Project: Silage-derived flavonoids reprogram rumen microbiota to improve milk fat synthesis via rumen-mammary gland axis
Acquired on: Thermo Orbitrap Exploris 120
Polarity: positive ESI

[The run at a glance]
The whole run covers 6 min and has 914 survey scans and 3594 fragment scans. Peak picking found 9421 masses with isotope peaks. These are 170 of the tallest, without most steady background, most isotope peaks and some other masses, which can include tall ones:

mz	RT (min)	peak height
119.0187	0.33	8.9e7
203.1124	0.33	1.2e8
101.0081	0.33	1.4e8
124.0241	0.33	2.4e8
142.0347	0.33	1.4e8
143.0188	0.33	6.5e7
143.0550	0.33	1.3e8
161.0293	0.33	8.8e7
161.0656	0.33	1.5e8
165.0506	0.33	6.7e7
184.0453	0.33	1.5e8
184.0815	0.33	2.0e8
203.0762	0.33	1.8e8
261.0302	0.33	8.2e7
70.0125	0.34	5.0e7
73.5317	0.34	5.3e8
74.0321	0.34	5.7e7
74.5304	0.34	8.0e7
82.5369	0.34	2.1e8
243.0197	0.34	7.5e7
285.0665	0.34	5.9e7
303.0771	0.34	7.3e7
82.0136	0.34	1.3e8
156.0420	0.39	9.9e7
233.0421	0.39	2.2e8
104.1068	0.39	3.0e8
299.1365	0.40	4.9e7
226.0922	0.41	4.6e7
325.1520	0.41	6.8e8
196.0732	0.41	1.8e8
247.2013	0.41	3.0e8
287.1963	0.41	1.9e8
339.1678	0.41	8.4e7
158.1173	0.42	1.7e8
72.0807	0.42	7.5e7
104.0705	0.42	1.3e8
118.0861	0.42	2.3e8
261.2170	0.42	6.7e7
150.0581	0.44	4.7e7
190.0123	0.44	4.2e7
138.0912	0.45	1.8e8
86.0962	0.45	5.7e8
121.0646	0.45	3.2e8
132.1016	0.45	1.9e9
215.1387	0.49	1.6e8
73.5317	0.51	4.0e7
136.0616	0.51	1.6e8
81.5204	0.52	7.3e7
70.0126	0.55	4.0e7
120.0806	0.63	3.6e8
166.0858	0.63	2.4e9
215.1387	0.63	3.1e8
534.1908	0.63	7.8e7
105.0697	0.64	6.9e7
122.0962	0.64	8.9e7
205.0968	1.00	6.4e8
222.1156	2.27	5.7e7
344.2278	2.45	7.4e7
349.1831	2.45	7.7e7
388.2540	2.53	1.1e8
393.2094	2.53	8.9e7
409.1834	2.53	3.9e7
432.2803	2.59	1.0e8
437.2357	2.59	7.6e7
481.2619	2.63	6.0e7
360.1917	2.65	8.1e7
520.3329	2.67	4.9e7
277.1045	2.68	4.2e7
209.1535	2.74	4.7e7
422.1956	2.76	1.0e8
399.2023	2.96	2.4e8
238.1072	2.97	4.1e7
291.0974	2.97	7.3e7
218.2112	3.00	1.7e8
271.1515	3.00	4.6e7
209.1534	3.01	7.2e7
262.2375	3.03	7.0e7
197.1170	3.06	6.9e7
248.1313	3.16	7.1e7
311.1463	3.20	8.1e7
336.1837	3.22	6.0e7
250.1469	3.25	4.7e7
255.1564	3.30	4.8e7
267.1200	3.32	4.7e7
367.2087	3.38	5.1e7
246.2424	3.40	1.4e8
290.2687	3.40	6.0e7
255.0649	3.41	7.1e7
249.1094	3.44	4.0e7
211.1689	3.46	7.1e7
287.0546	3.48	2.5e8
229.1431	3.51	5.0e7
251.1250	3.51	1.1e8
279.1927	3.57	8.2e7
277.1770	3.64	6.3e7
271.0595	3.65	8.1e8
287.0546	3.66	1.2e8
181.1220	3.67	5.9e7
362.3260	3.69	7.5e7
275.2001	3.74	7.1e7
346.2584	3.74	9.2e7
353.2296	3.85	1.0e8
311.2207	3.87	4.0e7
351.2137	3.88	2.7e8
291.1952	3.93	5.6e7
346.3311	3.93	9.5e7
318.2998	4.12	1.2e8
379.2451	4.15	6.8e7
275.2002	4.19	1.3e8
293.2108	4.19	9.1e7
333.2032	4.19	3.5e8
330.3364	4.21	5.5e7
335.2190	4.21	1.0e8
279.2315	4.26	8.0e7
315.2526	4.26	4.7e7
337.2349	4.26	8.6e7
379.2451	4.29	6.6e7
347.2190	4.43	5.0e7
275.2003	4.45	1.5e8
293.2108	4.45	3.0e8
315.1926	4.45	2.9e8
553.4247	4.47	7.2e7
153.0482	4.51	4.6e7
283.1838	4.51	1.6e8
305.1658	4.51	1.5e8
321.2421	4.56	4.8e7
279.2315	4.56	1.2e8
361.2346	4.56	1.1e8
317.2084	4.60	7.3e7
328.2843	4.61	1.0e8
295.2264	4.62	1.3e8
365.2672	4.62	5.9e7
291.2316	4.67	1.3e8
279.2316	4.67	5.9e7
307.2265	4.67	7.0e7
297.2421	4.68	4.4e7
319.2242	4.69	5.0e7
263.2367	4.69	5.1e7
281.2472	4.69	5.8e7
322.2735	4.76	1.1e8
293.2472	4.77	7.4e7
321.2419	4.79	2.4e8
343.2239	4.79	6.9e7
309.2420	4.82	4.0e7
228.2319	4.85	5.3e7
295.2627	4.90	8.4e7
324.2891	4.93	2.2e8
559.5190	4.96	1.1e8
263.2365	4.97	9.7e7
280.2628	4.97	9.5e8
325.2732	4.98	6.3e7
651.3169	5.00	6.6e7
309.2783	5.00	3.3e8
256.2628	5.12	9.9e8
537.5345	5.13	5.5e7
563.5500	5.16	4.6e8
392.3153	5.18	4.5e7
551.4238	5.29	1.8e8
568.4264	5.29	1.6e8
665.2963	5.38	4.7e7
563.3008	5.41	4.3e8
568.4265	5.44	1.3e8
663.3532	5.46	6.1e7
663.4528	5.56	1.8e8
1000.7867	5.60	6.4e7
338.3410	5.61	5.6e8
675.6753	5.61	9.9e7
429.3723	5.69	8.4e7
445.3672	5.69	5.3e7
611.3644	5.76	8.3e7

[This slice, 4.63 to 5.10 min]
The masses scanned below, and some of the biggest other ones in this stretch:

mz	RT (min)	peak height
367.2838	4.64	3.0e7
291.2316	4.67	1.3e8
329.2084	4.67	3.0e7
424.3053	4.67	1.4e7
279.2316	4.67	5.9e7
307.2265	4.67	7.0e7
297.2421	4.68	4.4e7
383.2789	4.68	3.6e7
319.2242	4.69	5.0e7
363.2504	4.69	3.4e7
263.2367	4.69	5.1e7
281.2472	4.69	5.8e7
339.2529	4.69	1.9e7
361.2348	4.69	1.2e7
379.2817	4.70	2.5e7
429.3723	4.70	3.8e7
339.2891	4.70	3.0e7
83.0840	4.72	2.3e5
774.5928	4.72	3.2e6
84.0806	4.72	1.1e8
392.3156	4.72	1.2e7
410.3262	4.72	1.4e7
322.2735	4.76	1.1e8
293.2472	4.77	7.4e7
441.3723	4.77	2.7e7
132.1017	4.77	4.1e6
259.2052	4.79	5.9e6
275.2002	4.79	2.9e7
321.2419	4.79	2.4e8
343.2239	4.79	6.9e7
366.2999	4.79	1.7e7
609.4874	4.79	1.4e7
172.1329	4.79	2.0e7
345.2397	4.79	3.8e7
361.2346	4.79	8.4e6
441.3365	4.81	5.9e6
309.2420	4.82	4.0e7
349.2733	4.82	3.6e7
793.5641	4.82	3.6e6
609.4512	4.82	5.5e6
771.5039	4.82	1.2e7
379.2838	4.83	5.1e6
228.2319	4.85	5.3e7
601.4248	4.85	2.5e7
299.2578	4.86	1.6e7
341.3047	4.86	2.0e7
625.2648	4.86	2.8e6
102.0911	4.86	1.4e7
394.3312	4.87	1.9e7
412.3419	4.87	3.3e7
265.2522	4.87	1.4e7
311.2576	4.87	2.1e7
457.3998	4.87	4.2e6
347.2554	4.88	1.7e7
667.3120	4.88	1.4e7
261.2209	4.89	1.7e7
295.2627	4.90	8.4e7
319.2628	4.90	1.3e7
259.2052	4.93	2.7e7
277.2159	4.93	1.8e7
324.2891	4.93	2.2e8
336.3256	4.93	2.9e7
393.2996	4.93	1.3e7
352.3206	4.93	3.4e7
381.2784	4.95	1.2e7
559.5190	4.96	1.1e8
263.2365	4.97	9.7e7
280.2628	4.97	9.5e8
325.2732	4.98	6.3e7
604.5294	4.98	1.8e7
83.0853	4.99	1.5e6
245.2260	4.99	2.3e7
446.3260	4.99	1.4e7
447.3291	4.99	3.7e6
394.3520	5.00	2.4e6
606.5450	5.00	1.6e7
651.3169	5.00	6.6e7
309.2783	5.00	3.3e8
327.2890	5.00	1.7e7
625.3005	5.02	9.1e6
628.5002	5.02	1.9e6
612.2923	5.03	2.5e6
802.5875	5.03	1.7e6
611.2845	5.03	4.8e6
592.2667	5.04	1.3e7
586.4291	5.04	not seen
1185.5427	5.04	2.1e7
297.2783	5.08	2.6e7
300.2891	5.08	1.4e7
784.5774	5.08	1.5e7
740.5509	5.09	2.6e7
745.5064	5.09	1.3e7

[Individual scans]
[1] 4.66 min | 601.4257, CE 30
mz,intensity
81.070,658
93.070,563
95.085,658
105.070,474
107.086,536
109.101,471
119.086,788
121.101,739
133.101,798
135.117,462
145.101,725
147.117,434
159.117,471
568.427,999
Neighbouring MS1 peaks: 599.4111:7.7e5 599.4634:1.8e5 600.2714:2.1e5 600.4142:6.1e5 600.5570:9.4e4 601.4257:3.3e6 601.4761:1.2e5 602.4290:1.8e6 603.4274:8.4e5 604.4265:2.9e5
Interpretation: Composition C40H57O4+; not identified further. Likely class: Prenol lipids.
Peaks:
- m/z 81.070 C6H9+
- m/z 93.070 C7H9+
- m/z 95.085 C7H11+
- m/z 105.070 C8H9+
- m/z 107.086 C8H11+
- m/z 109.101 C8H13+
- m/z 119.086 C9H11+
- m/z 121.101 C9H13+
- m/z 133.101 C10H13+
- m/z 135.117 C10H15+
- m/z 145.101 C11H13+
- m/z 147.117 C11H15+
- m/z 159.117 C12H15+

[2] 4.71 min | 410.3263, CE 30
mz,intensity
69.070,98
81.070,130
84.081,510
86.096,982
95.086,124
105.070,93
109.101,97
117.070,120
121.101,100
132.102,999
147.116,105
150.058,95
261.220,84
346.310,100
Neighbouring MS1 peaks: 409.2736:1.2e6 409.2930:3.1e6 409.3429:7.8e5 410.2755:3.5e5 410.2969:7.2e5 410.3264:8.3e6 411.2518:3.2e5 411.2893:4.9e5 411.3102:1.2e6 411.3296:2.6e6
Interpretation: C24H44NO4+; most likely C24H43NO4 as [M+H]+. No structure assigned. Likely class: Carboxylic acids and derivatives.
Peaks:
- m/z 69.070 C5H9+
- m/z 81.070 C6H9+
- m/z 84.081 C5H10N+
- m/z 86.096 C5H12N+
- m/z 95.086 C7H11+
- m/z 105.070 C8H9+
- m/z 109.101 C8H13+
- m/z 117.070 C9H9+
- m/z 121.101 C9H13+
- m/z 132.102 C6H14NO2+
- m/z 147.116 C11H15+
- m/z 261.220 C18H29O+
- m/z 346.310 C23H40NO+ (CH2O2 + H2O lost)

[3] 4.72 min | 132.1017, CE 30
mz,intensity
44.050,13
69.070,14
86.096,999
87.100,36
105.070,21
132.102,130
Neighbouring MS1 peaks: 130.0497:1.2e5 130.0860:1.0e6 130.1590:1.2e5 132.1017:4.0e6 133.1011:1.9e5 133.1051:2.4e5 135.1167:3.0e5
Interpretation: C6H14NO2+; most likely C6H13NO2 as [M+H]+. No structure assigned. Likely class: Carboxylic acids and derivatives.
Peaks:
- m/z 86.096 C5H12N+ (CH2O2 lost)
- m/z 132.102 C6H14NO2+ (precursor)
Candidates for C6H13NO2 [M+H]+, with the chance of each:
- Leucine, CC(C)CC(N)C(=O)O, p=0.40
- Isoleucine, CCC(C)C(N)C(=O)O, p=0.08
- something else, p=0.52

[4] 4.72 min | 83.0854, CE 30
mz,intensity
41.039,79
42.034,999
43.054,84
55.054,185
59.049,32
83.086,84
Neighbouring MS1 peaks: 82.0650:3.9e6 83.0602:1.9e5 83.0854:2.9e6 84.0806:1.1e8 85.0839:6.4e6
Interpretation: Composition C6H11+; not identified further. Possibly formed in the source. Some main peaks are unassigned, so the spectrum may be mixed.

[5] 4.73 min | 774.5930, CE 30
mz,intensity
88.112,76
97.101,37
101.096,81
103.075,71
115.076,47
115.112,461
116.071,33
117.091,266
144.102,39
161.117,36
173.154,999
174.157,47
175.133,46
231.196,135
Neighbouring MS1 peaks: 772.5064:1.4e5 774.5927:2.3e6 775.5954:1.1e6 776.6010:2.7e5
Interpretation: Tentative composition C39H84NO13+. This spectrum alone may not be enough to confirm it.
Peaks:
- m/z 101.096 C6H13O+
- m/z 103.075 C5H11O2+
- m/z 115.076 C6H11O2+
- m/z 115.112 C7H15O+
- m/z 117.091 C6H13O2+
- m/z 173.154 C10H21O2+
- m/z 175.133 C9H19O3+
- m/z 231.196 C13H27O3+

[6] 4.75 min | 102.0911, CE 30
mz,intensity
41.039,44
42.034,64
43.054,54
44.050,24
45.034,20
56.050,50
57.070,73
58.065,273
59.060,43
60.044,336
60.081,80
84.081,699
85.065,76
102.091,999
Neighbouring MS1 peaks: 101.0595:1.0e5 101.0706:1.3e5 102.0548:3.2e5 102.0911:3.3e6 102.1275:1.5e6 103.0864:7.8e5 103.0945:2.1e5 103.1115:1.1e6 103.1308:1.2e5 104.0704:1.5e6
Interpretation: Composition C5H12NO+; not identified further.
Peaks:
- m/z 41.039 C3H5+ (C2H7NO lost)
- m/z 42.034 C2H4N+ (C3H8O lost)
- m/z 43.054 C3H7+ (C2H5NO lost)
- m/z 56.050 C3H6N+ (C2H6O lost)
- m/z 57.070 C4H9+ (CH3NO lost)
- m/z 58.065 C3H8N+ (C2H4O lost)
- m/z 60.044 C2H6NO+ (C3H6 lost)
- m/z 60.081 C3H10N+ (C2H2O lost)
- m/z 84.081 C5H10N+ (H2O lost)
- m/z 85.065 C5H9O+ (NH3 lost)
- m/z 102.091 C5H12NO+ (precursor)

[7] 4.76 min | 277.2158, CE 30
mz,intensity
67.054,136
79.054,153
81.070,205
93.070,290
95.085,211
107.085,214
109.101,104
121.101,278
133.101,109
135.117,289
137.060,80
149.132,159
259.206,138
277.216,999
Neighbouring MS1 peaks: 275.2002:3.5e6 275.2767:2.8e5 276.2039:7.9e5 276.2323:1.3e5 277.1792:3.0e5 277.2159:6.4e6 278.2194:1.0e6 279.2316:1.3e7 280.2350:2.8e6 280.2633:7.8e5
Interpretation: Composition C18H29O2+; not identified further. Possibly formed in the source.
Peaks:
- m/z 67.054 C5H7+
- m/z 79.054 C6H7+
- m/z 81.070 C6H9+
- m/z 93.070 C7H9+
- m/z 95.085 C7H11+
- m/z 107.085 C8H11+
- m/z 109.101 C8H13+
- m/z 121.101 C9H13+
- m/z 133.101 C10H13+
- m/z 135.117 C10H15+
- m/z 137.060 C8H9O2+
- m/z 149.132 C11H17+
- m/z 259.206 C18H27O+ (H2O lost)
- m/z 277.216 C18H29O2+ (precursor)

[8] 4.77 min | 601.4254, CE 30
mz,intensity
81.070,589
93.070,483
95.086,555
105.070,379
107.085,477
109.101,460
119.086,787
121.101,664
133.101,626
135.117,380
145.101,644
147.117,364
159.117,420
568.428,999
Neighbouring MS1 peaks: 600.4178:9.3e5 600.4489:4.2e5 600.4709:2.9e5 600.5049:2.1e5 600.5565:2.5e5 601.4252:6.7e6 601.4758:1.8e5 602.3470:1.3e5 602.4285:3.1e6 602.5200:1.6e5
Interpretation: Composition C40H57O4+; not identified further. Likely class: Prenol lipids.
Peaks:
- m/z 81.070 C6H9+
- m/z 93.070 C7H9+
- m/z 95.086 C7H11+
- m/z 105.070 C8H9+
- m/z 107.085 C8H11+
- m/z 109.101 C8H13+
- m/z 119.086 C9H11+
- m/z 121.101 C9H13+
- m/z 133.101 C10H13+
- m/z 135.117 C10H15+
- m/z 145.101 C11H13+
- m/z 147.117 C11H15+
- m/z 159.117 C12H15+

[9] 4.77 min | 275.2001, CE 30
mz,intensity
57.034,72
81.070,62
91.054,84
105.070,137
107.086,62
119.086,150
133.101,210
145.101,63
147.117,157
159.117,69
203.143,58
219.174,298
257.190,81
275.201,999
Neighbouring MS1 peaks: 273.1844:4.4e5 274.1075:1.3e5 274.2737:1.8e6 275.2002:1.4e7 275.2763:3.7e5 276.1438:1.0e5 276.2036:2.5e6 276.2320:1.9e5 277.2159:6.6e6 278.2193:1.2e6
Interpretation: Composition C18H27O2+; not identified further. Likely class: Fatty Acyls. Possibly formed in the source.
Peaks:
- m/z 57.034 C3H5O+
- m/z 81.070 C6H9+
- m/z 91.054 C7H7+
- m/z 105.070 C8H9+
- m/z 107.086 C8H11+
- m/z 119.086 C9H11+
- m/z 133.101 C10H13+
- m/z 145.101 C11H13+
- m/z 147.117 C11H15+
- m/z 159.117 C12H15+
- m/z 203.143 C14H19O+ (C4H8O lost)
- m/z 219.174 C15H23O+ (C3H4O lost)
- m/z 257.190 C18H25O+ (H2O lost)
- m/z 275.201 C18H27O2+ (precursor)

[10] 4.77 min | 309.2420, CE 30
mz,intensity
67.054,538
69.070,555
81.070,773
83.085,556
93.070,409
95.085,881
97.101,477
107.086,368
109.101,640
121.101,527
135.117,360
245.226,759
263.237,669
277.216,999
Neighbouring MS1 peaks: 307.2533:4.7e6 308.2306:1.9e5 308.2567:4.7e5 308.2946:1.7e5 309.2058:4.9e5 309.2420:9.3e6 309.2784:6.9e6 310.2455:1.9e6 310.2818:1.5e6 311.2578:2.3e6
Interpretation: Composition C19H33O3+; not identified further. Likely class: Fatty Acyls.
Peaks:
- m/z 67.054 C5H7+
- m/z 69.070 C5H9+
- m/z 81.070 C6H9+
- m/z 83.085 C6H11+
- m/z 93.070 C7H9+
- m/z 95.085 C7H11+
- m/z 97.101 C7H13+
- m/z 107.086 C8H11+
- m/z 109.101 C8H13+
- m/z 121.101 C9H13+
- m/z 135.117 C10H15+
- m/z 245.226 C18H29+ (CH2O2 + H2O lost)
- m/z 263.237 C18H31O+ (CH2O2 lost)
- m/z 277.216 C18H29O2+ (CH4O lost)

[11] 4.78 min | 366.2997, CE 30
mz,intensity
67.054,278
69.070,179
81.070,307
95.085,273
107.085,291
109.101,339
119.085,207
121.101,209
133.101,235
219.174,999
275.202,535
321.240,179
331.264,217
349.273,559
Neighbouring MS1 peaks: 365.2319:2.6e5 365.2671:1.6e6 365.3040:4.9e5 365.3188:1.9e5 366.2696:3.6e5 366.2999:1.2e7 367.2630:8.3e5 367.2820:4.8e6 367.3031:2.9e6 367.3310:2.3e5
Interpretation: C22H40NO3+; most likely C22H36O3 as [M+NH4]+. No structure assigned.
Peaks:
- m/z 67.054 C5H7+
- m/z 69.070 C5H9+
- m/z 81.070 C6H9+
- m/z 95.085 C7H11+
- m/z 107.085 C8H11+
- m/z 109.101 C8H13+
- m/z 119.085 C9H11+
- m/z 121.101 C9H13+
- m/z 133.101 C10H13+
- m/z 219.174 C15H23O+
- m/z 349.273 C22H37O3+ (NH3 lost)

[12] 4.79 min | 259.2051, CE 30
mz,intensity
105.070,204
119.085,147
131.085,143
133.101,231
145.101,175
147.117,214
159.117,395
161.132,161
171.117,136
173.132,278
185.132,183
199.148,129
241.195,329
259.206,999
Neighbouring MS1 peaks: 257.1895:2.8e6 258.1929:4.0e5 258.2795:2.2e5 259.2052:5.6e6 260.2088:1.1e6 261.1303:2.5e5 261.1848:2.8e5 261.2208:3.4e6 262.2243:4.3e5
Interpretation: Composition C18H27O+; not identified further.
Peaks:
- m/z 105.070 C8H9+
- m/z 119.085 C9H11+
- m/z 131.085 C10H11+
- m/z 133.101 C10H13+
- m/z 145.101 C11H13+
- m/z 147.117 C11H15+
- m/z 159.117 C12H15+
- m/z 161.132 C12H17+ (C6H10O lost)
- m/z 171.117 C13H15+ (C5H12O lost)
- m/z 173.132 C13H17+ (C5H10O lost)
- m/z 185.132 C14H17+ (C4H10O lost)
- m/z 199.148 C15H19+ (C3H8O lost)
- m/z 241.195 C18H25+ (H2O lost)
- m/z 259.206 C18H27O+ (precursor)

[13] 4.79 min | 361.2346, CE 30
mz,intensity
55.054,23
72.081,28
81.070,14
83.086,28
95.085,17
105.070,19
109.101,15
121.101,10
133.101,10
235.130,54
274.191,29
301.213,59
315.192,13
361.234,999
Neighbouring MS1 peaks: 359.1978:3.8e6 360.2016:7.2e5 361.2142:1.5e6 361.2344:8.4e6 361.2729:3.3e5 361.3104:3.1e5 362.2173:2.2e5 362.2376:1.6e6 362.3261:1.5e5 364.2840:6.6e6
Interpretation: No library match. No confident formula. Losses from the precursor: C2H6O to 315.192, C2H4O2 to 301.213. Low-mass fragments fit 133.101 C10H13+, 121.101 C9H13+, 109.101 C8H13+, 105.070 C8H9+, 95.085 C7H11+, 83.086 C6H11+, 81.070 C6H9+, 72.081 C4H10N+, 55.054 C4H7+.

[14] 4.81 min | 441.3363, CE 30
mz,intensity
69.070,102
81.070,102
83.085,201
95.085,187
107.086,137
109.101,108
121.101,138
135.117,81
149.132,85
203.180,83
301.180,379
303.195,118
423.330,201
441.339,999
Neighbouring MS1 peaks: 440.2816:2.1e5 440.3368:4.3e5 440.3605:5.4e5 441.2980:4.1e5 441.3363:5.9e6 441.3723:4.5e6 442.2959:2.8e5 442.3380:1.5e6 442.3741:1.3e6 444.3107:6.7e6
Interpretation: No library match. No confident formula. Low-mass fragments fit 149.132 C11H17+, 135.117 C10H15+, 121.101 C9H13+, 109.101 C8H13+, 107.086 C8H11+, 95.085 C7H11+, 83.085 C6H11+, 81.070 C6H9+, 69.070 C5H9+.

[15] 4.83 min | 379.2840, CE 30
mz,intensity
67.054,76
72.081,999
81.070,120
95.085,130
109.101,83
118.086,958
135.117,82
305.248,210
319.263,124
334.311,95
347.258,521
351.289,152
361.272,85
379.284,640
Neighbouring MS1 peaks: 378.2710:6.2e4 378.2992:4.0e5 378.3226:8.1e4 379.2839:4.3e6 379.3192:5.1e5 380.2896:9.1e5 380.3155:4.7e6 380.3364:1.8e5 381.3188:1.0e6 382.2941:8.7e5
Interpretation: Composition C23H39O4+; not identified further. This scan alone may not settle the call. Some main peaks are unassigned, so the spectrum may be mixed.

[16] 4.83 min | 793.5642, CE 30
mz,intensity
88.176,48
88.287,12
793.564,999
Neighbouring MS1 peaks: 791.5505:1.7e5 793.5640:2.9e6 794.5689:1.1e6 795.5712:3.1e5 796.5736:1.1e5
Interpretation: Tentative composition C40H82NaO13+. Another ion of the same compound would help confirm this.

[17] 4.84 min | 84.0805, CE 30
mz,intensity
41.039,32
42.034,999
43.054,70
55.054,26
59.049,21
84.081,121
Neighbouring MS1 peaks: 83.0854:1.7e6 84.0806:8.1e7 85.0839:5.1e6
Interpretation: C5H10N+; most likely C5H9N as [M+H]+. No structure assigned. Likely class: Organonitrogen compounds.
Peaks:
- m/z 42.034 C2H4N+ (C3H6 lost)
- m/z 43.054 C3H7+ (C2H3N lost)
- m/z 84.081 C5H10N+ (precursor)
Candidates for C5H9N [M+H]+, with the chance of each:
- Isovaleronitrile, CC(C)CC#N, p=0.32
- something else, p=0.68

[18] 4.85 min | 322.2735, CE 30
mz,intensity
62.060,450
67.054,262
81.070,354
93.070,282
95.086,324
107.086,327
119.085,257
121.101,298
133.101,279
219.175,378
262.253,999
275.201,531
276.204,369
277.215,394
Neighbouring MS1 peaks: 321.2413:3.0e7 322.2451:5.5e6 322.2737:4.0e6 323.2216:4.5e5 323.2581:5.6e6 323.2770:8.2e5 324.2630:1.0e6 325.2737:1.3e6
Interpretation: A weak lead: NAE 18:3, C20H35NO2, [M+H]+. The spectrum may be mixed.
Peaks:
- m/z 62.060 C2H8NO+
- m/z 67.054 C5H7+
- m/z 81.070 C6H9+
- m/z 93.070 C7H9+
- m/z 95.086 C7H11+
- m/z 107.086 C8H11+
- m/z 119.085 C9H11+
- m/z 121.101 C9H13+
- m/z 133.101 C10H13+
- m/z 219.175 C15H23O+
- m/z 262.253 C18H32N+ (C2H4O2 lost)
- m/z 277.215 C18H29O2+ (C2H7N lost)

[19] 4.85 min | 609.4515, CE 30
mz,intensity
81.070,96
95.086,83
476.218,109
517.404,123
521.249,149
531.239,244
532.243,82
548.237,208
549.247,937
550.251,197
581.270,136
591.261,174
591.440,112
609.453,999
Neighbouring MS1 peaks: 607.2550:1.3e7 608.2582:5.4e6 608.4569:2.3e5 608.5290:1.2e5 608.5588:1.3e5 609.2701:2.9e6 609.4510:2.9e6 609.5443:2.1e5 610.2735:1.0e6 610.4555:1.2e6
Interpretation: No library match. No confident formula. Low-mass fragments fit 95.086 C7H11+, 81.070 C6H9+. The spectrum may be mixed.

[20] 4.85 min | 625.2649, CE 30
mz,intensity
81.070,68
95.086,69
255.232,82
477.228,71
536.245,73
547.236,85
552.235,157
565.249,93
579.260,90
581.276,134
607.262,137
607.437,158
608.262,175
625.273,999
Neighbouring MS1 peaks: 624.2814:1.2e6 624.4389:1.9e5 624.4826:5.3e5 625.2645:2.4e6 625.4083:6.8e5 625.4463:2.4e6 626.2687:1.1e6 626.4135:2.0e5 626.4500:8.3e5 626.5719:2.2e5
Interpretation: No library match. No confident formula. Losses from the precursor: CO2 to 581.276, CH2O2 to 579.260. Low-mass fragments fit 95.086 C7H11+, 81.070 C6H9+. The spectrum may be mixed.

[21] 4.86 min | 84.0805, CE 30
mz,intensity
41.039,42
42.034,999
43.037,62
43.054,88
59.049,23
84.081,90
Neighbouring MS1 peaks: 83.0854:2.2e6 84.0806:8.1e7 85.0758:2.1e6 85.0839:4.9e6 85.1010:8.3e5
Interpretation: C5H10N+; most likely C5H9N as [M+H]+. No structure assigned. Likely class: Organonitrogen compounds.
Peaks:
- m/z 41.039 C3H5+ (C2H5N lost)
- m/z 42.034 C2H4N+ (C3H6 lost)
- m/z 43.054 C3H7+ (C2H3N lost)
- m/z 84.081 C5H10N+ (precursor)
Candidates for C5H9N [M+H]+, with the chance of each:
- Isovaleronitrile, CC(C)CC#N, p=0.32
- something else, p=0.68

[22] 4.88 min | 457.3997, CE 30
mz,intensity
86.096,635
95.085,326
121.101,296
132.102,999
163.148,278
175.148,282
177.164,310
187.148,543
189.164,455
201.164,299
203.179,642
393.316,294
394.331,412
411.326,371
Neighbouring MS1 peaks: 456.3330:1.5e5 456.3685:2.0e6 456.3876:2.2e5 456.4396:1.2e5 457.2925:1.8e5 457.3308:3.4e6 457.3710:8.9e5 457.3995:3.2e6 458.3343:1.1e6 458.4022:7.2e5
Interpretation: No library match. Tentative formulas, best first: C26H53N2O4+, score 0.59. If right, neutral C26H52N2O4, [M+H]+. Under C26H53N2O4+: fragment formulas: 394.331 C24H44NO3+, 203.179 C15H23+, 201.164 C15H21+, 189.164 C14H21+, 187.148 C14H19+, 177.164 C13H21+, 175.148 C13H19+, 163.148 C12H19+, 132.102 C6H14NO2+, 121.101 C9H13+, 95.085 C7H11+, 86.096 C5H12N+. The spectrum may be mixed.

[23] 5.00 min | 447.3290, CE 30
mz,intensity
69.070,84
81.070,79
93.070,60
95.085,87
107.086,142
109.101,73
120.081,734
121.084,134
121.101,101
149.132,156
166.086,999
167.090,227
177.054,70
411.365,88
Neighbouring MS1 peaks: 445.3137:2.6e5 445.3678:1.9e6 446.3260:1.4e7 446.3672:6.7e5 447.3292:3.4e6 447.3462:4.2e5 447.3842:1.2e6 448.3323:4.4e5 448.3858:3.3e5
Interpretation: Composition C27H44NO4+; not identified further. Likely class: Carboxylic acids and derivatives. The selected precursor is its M+1 isotope peak.

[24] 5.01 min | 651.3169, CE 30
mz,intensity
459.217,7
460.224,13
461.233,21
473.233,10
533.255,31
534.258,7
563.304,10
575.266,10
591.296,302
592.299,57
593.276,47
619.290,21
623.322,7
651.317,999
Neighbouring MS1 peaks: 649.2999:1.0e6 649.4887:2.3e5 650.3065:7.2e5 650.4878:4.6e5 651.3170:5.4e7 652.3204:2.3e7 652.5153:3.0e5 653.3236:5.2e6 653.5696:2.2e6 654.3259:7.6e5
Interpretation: C38H43N4O6+; most likely C38H42N4O6 as [M+H]+. No structure assigned. Likely class: Tetrapyrroles and derivatives.
Peaks:
- m/z 533.255 C33H33N4O3+
- m/z 591.296 C36H39N4O4+ (C2H4O2 lost)
- m/z 593.276 C35H37N4O5+ (C3H6O lost)
- m/z 619.290 C37H39N4O5+ (CH4O lost)
- m/z 651.317 C38H43N4O6+ (precursor)
Candidates for C38H42N4O6 [M+H]+, with the chance of each:
- C=CCOC(=O)CCC1C(C)C2=Cc3[nH]c(c(C=C)c3C)C=c3[nH]c(c(CC)c3=CO)C=c3[nH]c4c(c3C)C(=O)C(C(=O)OC)C=4C1N2, p=0.09
- C=CCOC(=O)CCC1C2=C3c4[nH]c(c(C)c4C4(O)OC34C(=O)OC)C=c3[nH]c(c(C)c3CC)=Cc3[nH]c(c(C)c3C=C)C=C(N2)C1C, p=0.04
- something else, p=0.87

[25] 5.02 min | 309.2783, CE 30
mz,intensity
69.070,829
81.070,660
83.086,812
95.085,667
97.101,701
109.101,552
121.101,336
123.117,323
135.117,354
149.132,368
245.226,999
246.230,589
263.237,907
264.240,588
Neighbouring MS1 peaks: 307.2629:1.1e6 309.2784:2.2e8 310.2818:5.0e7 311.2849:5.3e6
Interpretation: Composition C20H37O2+; not identified further. Likely class: Fatty Acyls.
Peaks:
- m/z 69.070 C5H9+
- m/z 81.070 C6H9+
- m/z 83.086 C6H11+
- m/z 95.085 C7H11+
- m/z 97.101 C7H13+
- m/z 109.101 C8H13+
- m/z 121.101 C9H13+
- m/z 123.117 C9H15+
- m/z 135.117 C10H15+
- m/z 149.132 C11H17+
- m/z 245.226 C18H29+
- m/z 263.237 C18H31O+ (C2H6O lost)

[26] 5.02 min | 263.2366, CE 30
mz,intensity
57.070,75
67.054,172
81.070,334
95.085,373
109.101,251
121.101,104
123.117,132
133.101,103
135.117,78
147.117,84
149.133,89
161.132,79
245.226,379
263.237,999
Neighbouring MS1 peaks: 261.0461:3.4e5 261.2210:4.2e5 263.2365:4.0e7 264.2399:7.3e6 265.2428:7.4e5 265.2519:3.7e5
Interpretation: Composition C18H31O+; not identified further. Likely class: Fatty Acyls.
Peaks:
- m/z 57.070 C4H9+
- m/z 67.054 C5H7+
- m/z 81.070 C6H9+
- m/z 95.085 C7H11+
- m/z 109.101 C8H13+
- m/z 121.101 C9H13+
- m/z 123.117 C9H15+
- m/z 133.101 C10H13+
- m/z 135.117 C10H15+
- m/z 147.117 C11H15+
- m/z 149.133 C11H17+
- m/z 161.132 C12H17+
- m/z 245.226 C18H29+ (H2O lost)
- m/z 263.237 C18H31O+ (precursor)

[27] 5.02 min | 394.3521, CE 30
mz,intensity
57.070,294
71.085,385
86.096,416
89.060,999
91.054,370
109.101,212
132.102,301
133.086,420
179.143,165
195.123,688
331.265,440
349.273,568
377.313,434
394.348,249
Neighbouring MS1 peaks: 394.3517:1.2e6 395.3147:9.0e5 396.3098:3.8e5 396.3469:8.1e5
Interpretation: Tentative composition C21H48NO5+. Another ion of the same compound would help confirm this.
Peaks:
- m/z 57.070 C4H9+
- m/z 71.085 C5H11+
- m/z 91.054 C7H7+
- m/z 109.101 C8H13+
- m/z 179.143 C12H19O+
- m/z 195.123 C8H19O5+
- m/z 394.348 C21H48NO5+ (precursor)

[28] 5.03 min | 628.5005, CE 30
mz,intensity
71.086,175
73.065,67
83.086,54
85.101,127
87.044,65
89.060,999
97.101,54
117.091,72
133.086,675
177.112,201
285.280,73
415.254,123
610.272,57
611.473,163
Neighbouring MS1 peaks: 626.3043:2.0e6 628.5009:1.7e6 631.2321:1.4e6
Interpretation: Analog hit: Polidocanol | CCCCCCCCCCCCOCCOCCOCCOCCOCCOCCOCCOCCOCCO | [M+NH4]+ | delta +28.0313 | +C2H4. Ion C32H70NO10+, neutral C32H66O10. The scaffold is a hypothesis.
Peaks:
- m/z 71.086 C5H11+
- m/z 73.065 C4H9O+
- m/z 83.086 C6H11+
- m/z 85.101 C6H13+
- m/z 87.044 C4H7O2+
- m/z 89.060 C4H9O2+
- m/z 97.101 C7H13+
- m/z 117.091 C6H13O2+
- m/z 133.086 C6H13O3+
- m/z 177.112 C8H17O4+
- m/z 415.254 C18H39O10+
- m/z 611.473 C32H67O10+ (NH3 lost)

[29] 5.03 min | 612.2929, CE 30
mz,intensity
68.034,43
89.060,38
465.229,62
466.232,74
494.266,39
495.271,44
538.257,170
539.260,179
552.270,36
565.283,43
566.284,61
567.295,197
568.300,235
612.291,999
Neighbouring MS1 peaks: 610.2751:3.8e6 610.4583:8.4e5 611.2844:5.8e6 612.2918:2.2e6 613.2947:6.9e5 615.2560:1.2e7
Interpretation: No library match. No confident formula. Low-mass fragments fit 89.060 C4H9O2+. Possible markers: 89.060 (polyethylene glycol unit).

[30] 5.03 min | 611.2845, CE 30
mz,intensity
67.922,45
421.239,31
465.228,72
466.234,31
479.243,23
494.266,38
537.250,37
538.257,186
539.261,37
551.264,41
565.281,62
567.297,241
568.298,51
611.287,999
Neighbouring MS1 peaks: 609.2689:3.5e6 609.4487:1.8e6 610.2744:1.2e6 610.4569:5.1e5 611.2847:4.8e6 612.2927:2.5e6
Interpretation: C35H39N4O6+; most likely C35H38N4O6 as [M+H]+. No structure assigned. Likely class: Tetrapyrroles and derivatives.
Peaks:
- m/z 421.239 C28H29N4+
- m/z 465.228 C29H29N4O2+
- m/z 479.243 C30H31N4O2+
- m/z 537.250 C32H33N4O4+ (C3H6O2 lost)
- m/z 551.264 C33H35N4O4+ (C2H4O2 lost)
- m/z 565.281 C34H37N4O4+ (CH2O2 lost)
- m/z 567.297 C34H39N4O4+ (CO2 lost)
- m/z 611.287 C35H39N4O6+ (precursor)

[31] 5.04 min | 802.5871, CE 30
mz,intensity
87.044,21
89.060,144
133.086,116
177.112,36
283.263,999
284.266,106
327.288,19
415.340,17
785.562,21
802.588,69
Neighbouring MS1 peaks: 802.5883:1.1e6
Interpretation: Likely CCCCCCCCCCCCCCCC(=O)OCCOCCOCCOCCOCCOCCOCCOCCOCCOCCOCCOCCO or a close isomer (C40H80O14, [M+NH4]+). Likely class: Fatty Acyls.
Peaks:
- m/z 89.060 C4H9O2+
- m/z 133.086 C6H13O3+
- m/z 283.263 C18H35O2+
- m/z 802.588 C40H84NO14+ (precursor)

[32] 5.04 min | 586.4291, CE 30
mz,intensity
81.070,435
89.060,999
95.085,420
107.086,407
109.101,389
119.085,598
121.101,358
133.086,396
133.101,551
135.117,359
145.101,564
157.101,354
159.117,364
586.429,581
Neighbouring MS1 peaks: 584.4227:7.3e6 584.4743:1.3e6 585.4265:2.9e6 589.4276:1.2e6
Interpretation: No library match. Tentative formulas, best first: C32H60NO8+, score 0.17. Low-mass fragments fit 159.117 C12H15+, 157.101 C12H13+, 145.101 C11H13+, 135.117 C10H15+, 133.101 C10H13+, 133.086 C6H13O3+, 121.101 C9H13+, 119.085 C9H11+, 109.101 C8H13+, 107.086 C8H11+, 95.085 C7H11+, 89.060 C4H9O2+, 81.070 C6H9+. Possible markers: 133.086 (polyethylene glycol unit), 89.060 (polyethylene glycol unit).

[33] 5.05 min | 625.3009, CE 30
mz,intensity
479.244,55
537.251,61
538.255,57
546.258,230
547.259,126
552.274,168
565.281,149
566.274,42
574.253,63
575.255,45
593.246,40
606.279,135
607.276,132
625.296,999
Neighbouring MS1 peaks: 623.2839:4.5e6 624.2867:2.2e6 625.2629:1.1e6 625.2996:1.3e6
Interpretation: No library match. No confident formula. Losses from the precursor: C2H4O2 to 565.281, C6H10O4 to 479.244.

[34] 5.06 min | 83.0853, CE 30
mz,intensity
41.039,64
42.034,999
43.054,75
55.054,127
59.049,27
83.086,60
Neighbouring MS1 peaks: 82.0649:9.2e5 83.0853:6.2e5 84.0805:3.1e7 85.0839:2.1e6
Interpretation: Composition C6H11+; not identified further. Possibly formed in the source. Some main peaks are unassigned, so the spectrum may be mixed.

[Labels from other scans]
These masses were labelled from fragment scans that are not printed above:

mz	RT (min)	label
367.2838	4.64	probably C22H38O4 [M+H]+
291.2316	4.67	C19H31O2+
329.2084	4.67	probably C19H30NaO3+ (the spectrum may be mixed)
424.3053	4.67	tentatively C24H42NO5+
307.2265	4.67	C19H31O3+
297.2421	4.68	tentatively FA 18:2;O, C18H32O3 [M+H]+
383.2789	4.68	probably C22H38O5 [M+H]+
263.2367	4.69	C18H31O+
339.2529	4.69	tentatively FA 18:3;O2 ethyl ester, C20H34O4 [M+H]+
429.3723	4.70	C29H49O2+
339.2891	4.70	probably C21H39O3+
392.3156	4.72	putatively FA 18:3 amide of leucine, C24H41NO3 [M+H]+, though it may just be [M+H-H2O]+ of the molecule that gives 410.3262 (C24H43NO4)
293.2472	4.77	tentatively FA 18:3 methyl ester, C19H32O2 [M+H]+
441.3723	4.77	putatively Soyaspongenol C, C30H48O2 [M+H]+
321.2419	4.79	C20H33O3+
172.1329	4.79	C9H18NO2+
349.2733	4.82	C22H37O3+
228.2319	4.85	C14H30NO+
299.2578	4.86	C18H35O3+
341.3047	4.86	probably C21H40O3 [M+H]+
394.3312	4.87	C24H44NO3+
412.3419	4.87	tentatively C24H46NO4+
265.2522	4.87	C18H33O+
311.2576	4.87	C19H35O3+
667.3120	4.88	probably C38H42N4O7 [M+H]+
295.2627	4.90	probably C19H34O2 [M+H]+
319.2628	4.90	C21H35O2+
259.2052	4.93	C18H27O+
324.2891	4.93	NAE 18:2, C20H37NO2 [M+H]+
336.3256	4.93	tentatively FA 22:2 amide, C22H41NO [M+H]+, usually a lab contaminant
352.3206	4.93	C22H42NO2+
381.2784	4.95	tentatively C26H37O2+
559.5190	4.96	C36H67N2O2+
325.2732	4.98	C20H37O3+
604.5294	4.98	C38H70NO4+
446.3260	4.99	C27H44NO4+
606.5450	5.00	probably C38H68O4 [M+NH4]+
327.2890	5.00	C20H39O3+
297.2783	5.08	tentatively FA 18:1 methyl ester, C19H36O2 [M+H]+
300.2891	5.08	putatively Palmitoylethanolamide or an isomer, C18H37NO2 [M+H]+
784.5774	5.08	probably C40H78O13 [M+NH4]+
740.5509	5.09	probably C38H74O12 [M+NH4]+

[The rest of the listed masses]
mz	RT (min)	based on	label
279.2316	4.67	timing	probably [M+H-H2O]+ of the molecule that gives 297.2421 (tentatively FA 18:2;O)
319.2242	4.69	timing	probably [M+Na]+ of the molecule that gives 297.2421 (tentatively FA 18:2;O)
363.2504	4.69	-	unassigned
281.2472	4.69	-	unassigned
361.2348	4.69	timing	probably [M+Na]+ of the molecule that gives 339.2529 (tentatively FA 18:3;O2 ethyl ester)
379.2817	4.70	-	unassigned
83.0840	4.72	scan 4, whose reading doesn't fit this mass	unassigned
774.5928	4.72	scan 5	tentatively C39H84NO13+
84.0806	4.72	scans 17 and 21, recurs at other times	probably C5H9N [M+H]+ (perhaps background, or a peak's tail)
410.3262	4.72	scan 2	probably C24H43NO4 [M+H]+
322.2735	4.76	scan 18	tentatively NAE 18:3, C20H35NO2 [M+H]+ (the spectrum may be mixed)
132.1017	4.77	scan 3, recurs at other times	probably C6H13NO2 [M+H]+ (perhaps background, or a peak's tail)
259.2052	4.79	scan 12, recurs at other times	C18H27O+ (perhaps background, or a peak's tail)
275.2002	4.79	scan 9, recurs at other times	C18H27O2+ (perhaps background, or a peak's tail)
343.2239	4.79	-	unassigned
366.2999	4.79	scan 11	probably C22H36O3 [M+NH4]+
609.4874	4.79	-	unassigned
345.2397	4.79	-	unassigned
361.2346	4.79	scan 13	unassigned
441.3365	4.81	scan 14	unassigned
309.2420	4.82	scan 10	C19H33O3+
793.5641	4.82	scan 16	tentatively C40H82NaO13+
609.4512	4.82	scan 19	unassigned
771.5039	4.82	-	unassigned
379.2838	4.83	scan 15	probably C23H39O4+ (the spectrum may be mixed)
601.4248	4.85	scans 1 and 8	C40H57O4+
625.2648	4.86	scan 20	unassigned
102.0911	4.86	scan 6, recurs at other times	C5H12NO+ (perhaps background, or a peak's tail)
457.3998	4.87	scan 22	unassigned
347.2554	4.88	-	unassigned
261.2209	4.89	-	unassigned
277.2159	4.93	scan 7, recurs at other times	C18H29O2+ (perhaps background, or a peak's tail)
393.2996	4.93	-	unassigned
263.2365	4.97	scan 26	C18H31O+, which with 280.2628 and 245.2260 fits [M+H]+ of C18H30O
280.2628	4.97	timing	probably [M+NH4]+ of the molecule that gives 263.2365 (C18H30O)
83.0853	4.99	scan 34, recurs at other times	probably C6H11+ (the spectrum may be mixed) (perhaps background, or a peak's tail)
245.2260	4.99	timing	probably [M+H-H2O]+ of the molecule that gives 263.2365 (C18H30O)
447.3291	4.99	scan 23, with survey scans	probably an isotope peak of 446.3260
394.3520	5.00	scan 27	tentatively C21H48NO5+
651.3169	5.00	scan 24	probably C38H42N4O6 [M+H]+
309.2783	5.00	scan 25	C20H37O2+
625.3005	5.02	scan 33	unassigned
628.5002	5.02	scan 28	probably C32H66O10 [M+NH4]+
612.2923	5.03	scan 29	unassigned
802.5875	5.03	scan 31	likely CCCCCCCCCCCCCCCC(=O)OCCOCCOCCOCCOCCOCCOCCOCCOCCOCCOCCOCCO or an isomer, C40H80O14 [M+NH4]+, usually a lab contaminant
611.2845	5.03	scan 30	probably C35H38N4O6 [M+H]+
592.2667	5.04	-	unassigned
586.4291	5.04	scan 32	unassigned
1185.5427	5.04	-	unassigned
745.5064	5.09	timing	probably [M+Na]+ of the molecule that gives 740.5509 (C38H74O12)

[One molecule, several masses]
- At 4.68 min, 3 masses probably come from one molecule, tentatively FA 18:2;O (C18H32O3): 297.2421 [M+H]+, 319.2242 [M+Na]+ and 279.2316 [M+H-H2O]+.
- At 4.69 min, 2 masses probably come from one molecule, tentatively FA 18:3;O2 ethyl ester (C20H34O4): 339.2529 [M+H]+ and 361.2348 [M+Na]+.
- At 4.97 min, 3 masses probably come from one molecule, C18H30O: 263.2365 [M+H]+, 280.2628 [M+NH4]+ and 245.2260 [M+H-H2O]+.
- At 5.09 min, 2 masses probably come from one molecule, C38H74O12: 740.5509 [M+NH4]+ and 745.5064 [M+Na]+.